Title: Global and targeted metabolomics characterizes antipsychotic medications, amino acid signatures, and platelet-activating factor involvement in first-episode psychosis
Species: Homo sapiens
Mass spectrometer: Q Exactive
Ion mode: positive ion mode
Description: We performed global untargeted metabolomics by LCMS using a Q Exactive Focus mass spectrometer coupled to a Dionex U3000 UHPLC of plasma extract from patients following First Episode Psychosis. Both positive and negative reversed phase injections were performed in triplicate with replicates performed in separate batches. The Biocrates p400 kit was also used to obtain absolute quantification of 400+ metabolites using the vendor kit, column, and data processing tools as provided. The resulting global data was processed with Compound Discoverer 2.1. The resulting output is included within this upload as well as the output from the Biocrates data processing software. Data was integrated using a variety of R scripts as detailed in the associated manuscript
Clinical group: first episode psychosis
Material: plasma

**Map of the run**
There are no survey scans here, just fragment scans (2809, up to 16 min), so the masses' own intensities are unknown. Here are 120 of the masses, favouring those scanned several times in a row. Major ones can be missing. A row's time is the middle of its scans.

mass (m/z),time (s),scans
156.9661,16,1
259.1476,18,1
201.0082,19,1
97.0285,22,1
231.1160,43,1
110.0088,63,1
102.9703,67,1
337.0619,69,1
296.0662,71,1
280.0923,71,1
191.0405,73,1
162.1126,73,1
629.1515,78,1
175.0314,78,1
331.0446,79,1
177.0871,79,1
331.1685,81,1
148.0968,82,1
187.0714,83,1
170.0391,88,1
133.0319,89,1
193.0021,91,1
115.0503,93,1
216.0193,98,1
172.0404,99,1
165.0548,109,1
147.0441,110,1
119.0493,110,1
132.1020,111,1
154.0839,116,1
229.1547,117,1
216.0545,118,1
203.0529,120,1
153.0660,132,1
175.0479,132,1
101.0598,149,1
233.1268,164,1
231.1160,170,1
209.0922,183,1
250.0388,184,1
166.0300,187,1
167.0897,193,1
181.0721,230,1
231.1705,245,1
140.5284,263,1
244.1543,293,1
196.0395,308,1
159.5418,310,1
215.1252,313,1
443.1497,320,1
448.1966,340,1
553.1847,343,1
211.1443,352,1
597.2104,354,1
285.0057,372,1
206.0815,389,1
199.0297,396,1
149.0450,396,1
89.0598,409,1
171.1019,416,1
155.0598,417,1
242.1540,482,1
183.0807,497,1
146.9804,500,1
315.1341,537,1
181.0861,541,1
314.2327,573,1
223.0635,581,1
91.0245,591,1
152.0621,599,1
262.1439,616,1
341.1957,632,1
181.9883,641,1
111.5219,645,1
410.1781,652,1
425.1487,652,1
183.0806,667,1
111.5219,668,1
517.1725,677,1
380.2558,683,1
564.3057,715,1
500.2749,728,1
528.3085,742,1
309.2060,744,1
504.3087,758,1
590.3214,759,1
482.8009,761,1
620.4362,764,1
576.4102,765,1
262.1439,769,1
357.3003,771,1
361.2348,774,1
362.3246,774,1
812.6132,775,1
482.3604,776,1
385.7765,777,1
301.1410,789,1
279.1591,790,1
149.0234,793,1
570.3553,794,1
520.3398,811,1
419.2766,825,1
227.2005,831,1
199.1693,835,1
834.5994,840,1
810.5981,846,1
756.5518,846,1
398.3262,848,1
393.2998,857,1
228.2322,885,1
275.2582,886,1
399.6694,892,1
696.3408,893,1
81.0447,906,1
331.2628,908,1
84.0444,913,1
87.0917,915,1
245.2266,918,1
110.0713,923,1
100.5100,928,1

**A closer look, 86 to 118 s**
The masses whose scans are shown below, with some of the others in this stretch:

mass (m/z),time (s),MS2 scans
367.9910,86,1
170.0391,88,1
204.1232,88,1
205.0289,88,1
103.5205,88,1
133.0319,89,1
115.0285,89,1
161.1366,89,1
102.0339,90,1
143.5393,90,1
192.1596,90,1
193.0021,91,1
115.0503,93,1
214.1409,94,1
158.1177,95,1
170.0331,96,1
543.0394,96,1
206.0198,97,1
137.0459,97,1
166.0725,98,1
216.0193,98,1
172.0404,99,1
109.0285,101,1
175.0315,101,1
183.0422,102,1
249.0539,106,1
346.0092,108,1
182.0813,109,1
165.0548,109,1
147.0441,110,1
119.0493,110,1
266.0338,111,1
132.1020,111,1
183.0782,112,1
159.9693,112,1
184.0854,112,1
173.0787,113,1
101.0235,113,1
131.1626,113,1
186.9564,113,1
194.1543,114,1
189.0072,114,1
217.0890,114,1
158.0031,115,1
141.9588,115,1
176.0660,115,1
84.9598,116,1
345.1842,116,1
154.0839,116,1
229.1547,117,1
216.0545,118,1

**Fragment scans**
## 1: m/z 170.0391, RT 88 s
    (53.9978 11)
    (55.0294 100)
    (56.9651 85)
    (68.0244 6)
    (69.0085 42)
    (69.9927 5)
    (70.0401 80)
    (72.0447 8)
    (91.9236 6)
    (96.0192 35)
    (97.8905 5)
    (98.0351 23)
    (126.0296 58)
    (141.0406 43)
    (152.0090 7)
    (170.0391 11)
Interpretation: [M+H]+ of C5H4N4O3, probably Uric acid, O=c1[nH]c(=O)c2[nH]c(O)nc2[nH]1. The selected precursor is its M+1 isotope peak.

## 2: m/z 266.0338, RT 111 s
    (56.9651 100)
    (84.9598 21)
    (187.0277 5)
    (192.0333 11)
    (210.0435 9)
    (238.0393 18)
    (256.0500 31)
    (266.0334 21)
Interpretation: Reads as calcium adduct ion (CaC10H12NO5+).

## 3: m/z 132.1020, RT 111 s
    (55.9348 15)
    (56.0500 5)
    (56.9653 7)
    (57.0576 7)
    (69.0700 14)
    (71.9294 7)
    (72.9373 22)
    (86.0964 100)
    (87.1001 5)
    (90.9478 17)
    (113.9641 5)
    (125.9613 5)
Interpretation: Tentatively Isoleucine, CCC(C)C(N)C(=O)O or a related isomer (C6H13NO2, [M+H]+).
Annotated peaks: 56.0500: C3H6N+; 69.0700: C5H9+; 86.0964: C5H12N+

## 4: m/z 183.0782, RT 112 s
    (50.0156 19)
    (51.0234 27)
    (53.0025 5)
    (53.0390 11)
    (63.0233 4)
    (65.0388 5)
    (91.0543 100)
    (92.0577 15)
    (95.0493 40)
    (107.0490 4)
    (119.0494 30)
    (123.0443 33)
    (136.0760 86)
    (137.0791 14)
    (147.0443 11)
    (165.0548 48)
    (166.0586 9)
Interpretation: By mass alone: 136.0760 C8H10NO+, 123.0443 C7H7O2+, 95.0493 C6H7O+, 91.0543 C7H7+, 53.0390 C4H5+, 51.0234 C4H3+.

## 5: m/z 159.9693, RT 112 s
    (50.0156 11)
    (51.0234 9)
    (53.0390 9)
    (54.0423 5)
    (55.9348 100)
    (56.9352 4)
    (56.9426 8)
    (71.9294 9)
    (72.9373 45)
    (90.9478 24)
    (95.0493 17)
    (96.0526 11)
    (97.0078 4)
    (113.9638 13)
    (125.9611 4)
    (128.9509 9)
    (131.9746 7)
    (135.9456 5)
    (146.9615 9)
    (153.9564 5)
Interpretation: Reads as iron adduct ion (FeC3H6NO3+).

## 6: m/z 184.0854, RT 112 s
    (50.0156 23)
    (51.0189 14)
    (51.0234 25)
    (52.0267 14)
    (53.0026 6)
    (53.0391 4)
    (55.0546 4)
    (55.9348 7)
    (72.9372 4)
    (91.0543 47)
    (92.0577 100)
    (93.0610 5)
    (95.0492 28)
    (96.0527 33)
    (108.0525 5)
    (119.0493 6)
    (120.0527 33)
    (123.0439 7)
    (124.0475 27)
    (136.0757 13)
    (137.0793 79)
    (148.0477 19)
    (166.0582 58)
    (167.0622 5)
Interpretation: By mass alone: 136.0757 C8H10NO+, 123.0439 C7H7O2+, 91.0543 C7H7+, 51.0234 C4H3+.

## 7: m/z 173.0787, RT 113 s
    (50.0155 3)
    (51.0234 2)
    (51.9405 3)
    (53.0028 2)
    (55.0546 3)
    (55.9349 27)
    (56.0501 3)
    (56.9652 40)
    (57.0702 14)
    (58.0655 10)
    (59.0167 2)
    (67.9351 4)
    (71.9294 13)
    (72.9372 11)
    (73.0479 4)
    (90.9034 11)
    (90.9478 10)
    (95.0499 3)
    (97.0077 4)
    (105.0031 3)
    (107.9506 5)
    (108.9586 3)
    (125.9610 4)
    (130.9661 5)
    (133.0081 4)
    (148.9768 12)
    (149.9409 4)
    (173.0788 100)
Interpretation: By mass alone: 57.0702 C4H9+, 56.0501 C3H6N+.

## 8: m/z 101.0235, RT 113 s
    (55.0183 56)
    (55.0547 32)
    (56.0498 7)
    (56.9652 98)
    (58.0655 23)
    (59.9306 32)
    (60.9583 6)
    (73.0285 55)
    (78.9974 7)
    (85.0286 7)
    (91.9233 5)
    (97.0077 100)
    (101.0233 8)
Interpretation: Ion formula C4H5O3+; adduct and structure open. Much of the strong signal is not assigned to this ion.

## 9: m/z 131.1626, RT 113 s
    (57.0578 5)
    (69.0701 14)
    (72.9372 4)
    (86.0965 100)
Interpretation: Unassigned.

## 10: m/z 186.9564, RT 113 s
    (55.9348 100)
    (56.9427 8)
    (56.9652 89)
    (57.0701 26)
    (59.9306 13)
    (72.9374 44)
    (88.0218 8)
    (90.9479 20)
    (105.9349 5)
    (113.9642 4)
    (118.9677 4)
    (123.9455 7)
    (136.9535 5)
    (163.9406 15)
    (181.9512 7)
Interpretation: Reads as inorganic or metal-containing ion.

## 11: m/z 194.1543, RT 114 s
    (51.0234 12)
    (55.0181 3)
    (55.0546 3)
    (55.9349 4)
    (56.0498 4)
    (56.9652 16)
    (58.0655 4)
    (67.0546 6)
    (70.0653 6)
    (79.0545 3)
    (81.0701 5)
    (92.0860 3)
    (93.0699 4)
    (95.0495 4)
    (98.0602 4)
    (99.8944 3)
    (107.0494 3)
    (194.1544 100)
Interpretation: Ion formula probably C12H20NO+.
Ranked candidates for C12H19NO [M+H]+: 1-azatricyclo[7.3.1.05,13]tridecan-2-one, O=C1CCC2CCCC3CCCN1C32: 22%; none of these: 78%
Annotated peaks: 51.0234: C4H3+; 55.0181: C3H3O+; 55.0546: C4H7+; 56.0498: C3H6N+; 58.0655: C3H8N+; 67.0546: C5H7+; 70.0653: C4H8N+; 79.0545: C6H7+; 81.0701: C6H9+; 93.0699: C7H9+; 95.0495: C6H7O+; 98.0602: C5H8NO+; 107.0494: C7H7O+; 194.1544: C12H20NO+ precursor

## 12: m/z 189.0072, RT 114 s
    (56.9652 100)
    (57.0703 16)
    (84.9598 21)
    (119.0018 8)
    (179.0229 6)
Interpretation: Reads as calcium adduct ion (CaC5H9O5+).

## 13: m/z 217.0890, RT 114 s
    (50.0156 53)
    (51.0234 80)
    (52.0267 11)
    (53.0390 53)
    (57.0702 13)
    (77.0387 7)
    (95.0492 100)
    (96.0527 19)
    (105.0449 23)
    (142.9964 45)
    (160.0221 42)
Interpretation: By mass alone: 95.0492 C6H7O+, 57.0702 C4H9+, 53.0390 C4H5+, 51.0234 C4H3+. Candidate ion formulas, none certain: C10H17O3S+, score 0.30.

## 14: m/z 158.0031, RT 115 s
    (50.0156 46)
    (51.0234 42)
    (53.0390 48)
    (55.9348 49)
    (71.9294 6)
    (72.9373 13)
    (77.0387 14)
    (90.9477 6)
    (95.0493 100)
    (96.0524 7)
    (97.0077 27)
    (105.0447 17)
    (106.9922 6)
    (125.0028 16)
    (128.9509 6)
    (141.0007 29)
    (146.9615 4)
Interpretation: Unknown.

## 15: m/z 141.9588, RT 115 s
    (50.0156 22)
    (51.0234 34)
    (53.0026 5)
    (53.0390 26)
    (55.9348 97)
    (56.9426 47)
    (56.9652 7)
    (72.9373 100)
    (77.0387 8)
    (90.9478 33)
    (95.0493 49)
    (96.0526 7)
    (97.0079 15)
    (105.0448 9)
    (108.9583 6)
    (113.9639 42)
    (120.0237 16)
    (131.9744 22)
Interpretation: Reads as iron adduct ion (FeC3H4NO2+).

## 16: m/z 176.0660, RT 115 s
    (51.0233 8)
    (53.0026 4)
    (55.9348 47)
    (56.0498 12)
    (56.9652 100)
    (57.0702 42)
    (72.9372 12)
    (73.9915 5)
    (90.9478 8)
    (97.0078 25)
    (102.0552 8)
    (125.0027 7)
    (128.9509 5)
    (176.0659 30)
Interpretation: Elutes with scan 3, and together they fit one molecule, C6H13NO2, as [M+H]+ there and [M+2Na-H]+ here. Without that clue: By mass alone: 102.0552 C4H8NO2+.

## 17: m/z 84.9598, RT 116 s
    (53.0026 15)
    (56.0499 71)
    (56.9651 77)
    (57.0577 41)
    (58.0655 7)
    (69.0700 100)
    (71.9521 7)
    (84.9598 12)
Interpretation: Precursor loses CO to 56.9651.

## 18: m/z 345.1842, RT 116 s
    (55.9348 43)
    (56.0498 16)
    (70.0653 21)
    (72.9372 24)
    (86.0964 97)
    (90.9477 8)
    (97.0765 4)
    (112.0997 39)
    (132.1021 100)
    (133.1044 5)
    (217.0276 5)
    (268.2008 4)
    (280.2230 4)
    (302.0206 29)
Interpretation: By mass alone: 132.1021 C6H14NO2+, 86.0964 C5H12N+, 70.0653 C4H8N+, 56.0498 C3H6N+.

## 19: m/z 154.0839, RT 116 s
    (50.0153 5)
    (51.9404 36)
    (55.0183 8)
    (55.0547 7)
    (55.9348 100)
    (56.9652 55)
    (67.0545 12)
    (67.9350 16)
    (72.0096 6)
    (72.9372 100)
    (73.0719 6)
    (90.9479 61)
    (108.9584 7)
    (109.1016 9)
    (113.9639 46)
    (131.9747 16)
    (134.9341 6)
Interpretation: Ion formula probably C6H13NNaO2+. Another ion of the same compound would help confirm this. Much of the strong signal is not assigned to this ion.

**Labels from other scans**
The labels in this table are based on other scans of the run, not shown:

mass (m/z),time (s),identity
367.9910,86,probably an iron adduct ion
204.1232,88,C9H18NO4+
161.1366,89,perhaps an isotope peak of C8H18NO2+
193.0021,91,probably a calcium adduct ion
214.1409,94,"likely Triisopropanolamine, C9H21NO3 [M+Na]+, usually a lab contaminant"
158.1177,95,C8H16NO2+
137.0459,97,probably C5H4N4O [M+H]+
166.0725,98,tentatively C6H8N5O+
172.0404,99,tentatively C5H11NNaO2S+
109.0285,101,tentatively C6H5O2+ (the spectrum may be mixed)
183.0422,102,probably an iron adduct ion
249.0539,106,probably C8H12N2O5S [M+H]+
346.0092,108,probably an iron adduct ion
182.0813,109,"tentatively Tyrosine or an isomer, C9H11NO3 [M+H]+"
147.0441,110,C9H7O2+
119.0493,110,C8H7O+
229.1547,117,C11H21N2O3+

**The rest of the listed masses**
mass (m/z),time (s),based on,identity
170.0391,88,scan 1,perhaps an isotope peak of C5H5N4O3+
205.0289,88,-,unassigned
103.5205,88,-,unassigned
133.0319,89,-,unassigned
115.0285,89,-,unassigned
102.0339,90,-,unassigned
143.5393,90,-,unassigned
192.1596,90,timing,"probably [M+H]+ of the molecule that gives 214.1409 (likely Triisopropanolamine), usually a lab contaminant"
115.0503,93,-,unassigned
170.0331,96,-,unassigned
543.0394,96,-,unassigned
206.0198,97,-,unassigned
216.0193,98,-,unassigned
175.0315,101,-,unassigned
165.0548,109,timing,probably [M+H-NH3]+ of the molecule that gives 182.0813 (tentatively Tyrosine or an isomer)
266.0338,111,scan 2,probably a calcium adduct ion
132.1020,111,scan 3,"tentatively Isoleucine or an isomer, C6H13NO2 [M+H]+"
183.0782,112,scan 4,unassigned
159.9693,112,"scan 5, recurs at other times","probably an iron adduct ion (perhaps background, or a peak's tail)"
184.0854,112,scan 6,unassigned
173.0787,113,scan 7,unassigned
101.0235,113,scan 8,probably C4H5O3+ (the spectrum may be mixed)
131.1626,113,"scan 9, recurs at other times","unassigned (perhaps background, or a peak's tail)"
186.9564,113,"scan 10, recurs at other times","probably an inorganic or metal-containing ion (perhaps background, or a peak's tail)"
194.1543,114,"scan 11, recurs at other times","tentatively C12H20NO+ (perhaps background, or a peak's tail)"
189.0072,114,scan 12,probably a calcium adduct ion
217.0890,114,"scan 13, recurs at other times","unassigned (perhaps background, or a peak's tail)"
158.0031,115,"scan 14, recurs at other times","unassigned (perhaps background, or a peak's tail)"
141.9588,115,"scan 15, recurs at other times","probably an iron adduct ion (perhaps background, or a peak's tail)"
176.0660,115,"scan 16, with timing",probably [M+2Na-H]+ of the molecule that gives 132.1020 (tentatively Isoleucine or an isomer)
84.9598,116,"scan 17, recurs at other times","unassigned (perhaps background, or a peak's tail)"
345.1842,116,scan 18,unassigned
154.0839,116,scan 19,tentatively C6H13NNaO2+ (the spectrum may be mixed)
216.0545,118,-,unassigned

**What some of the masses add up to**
- At 94 s, 2 masses probably come from one molecule, likely Triisopropanolamine (C9H21NO3), usually a lab contaminant: 214.1409 [M+Na]+ and 192.1596 [M+H]+.
- At 109 s, 2 masses probably come from one molecule, tentatively Tyrosine or an isomer (C9H11NO3): 182.0813 [M+H]+ and 165.0548 [M+H-NH3]+.
- At 111 s, 2 masses probably come from one molecule, tentatively Isoleucine or an isomer (C6H13NO2): 132.1020 [M+H]+ and 176.0660 [M+2Na-H]+.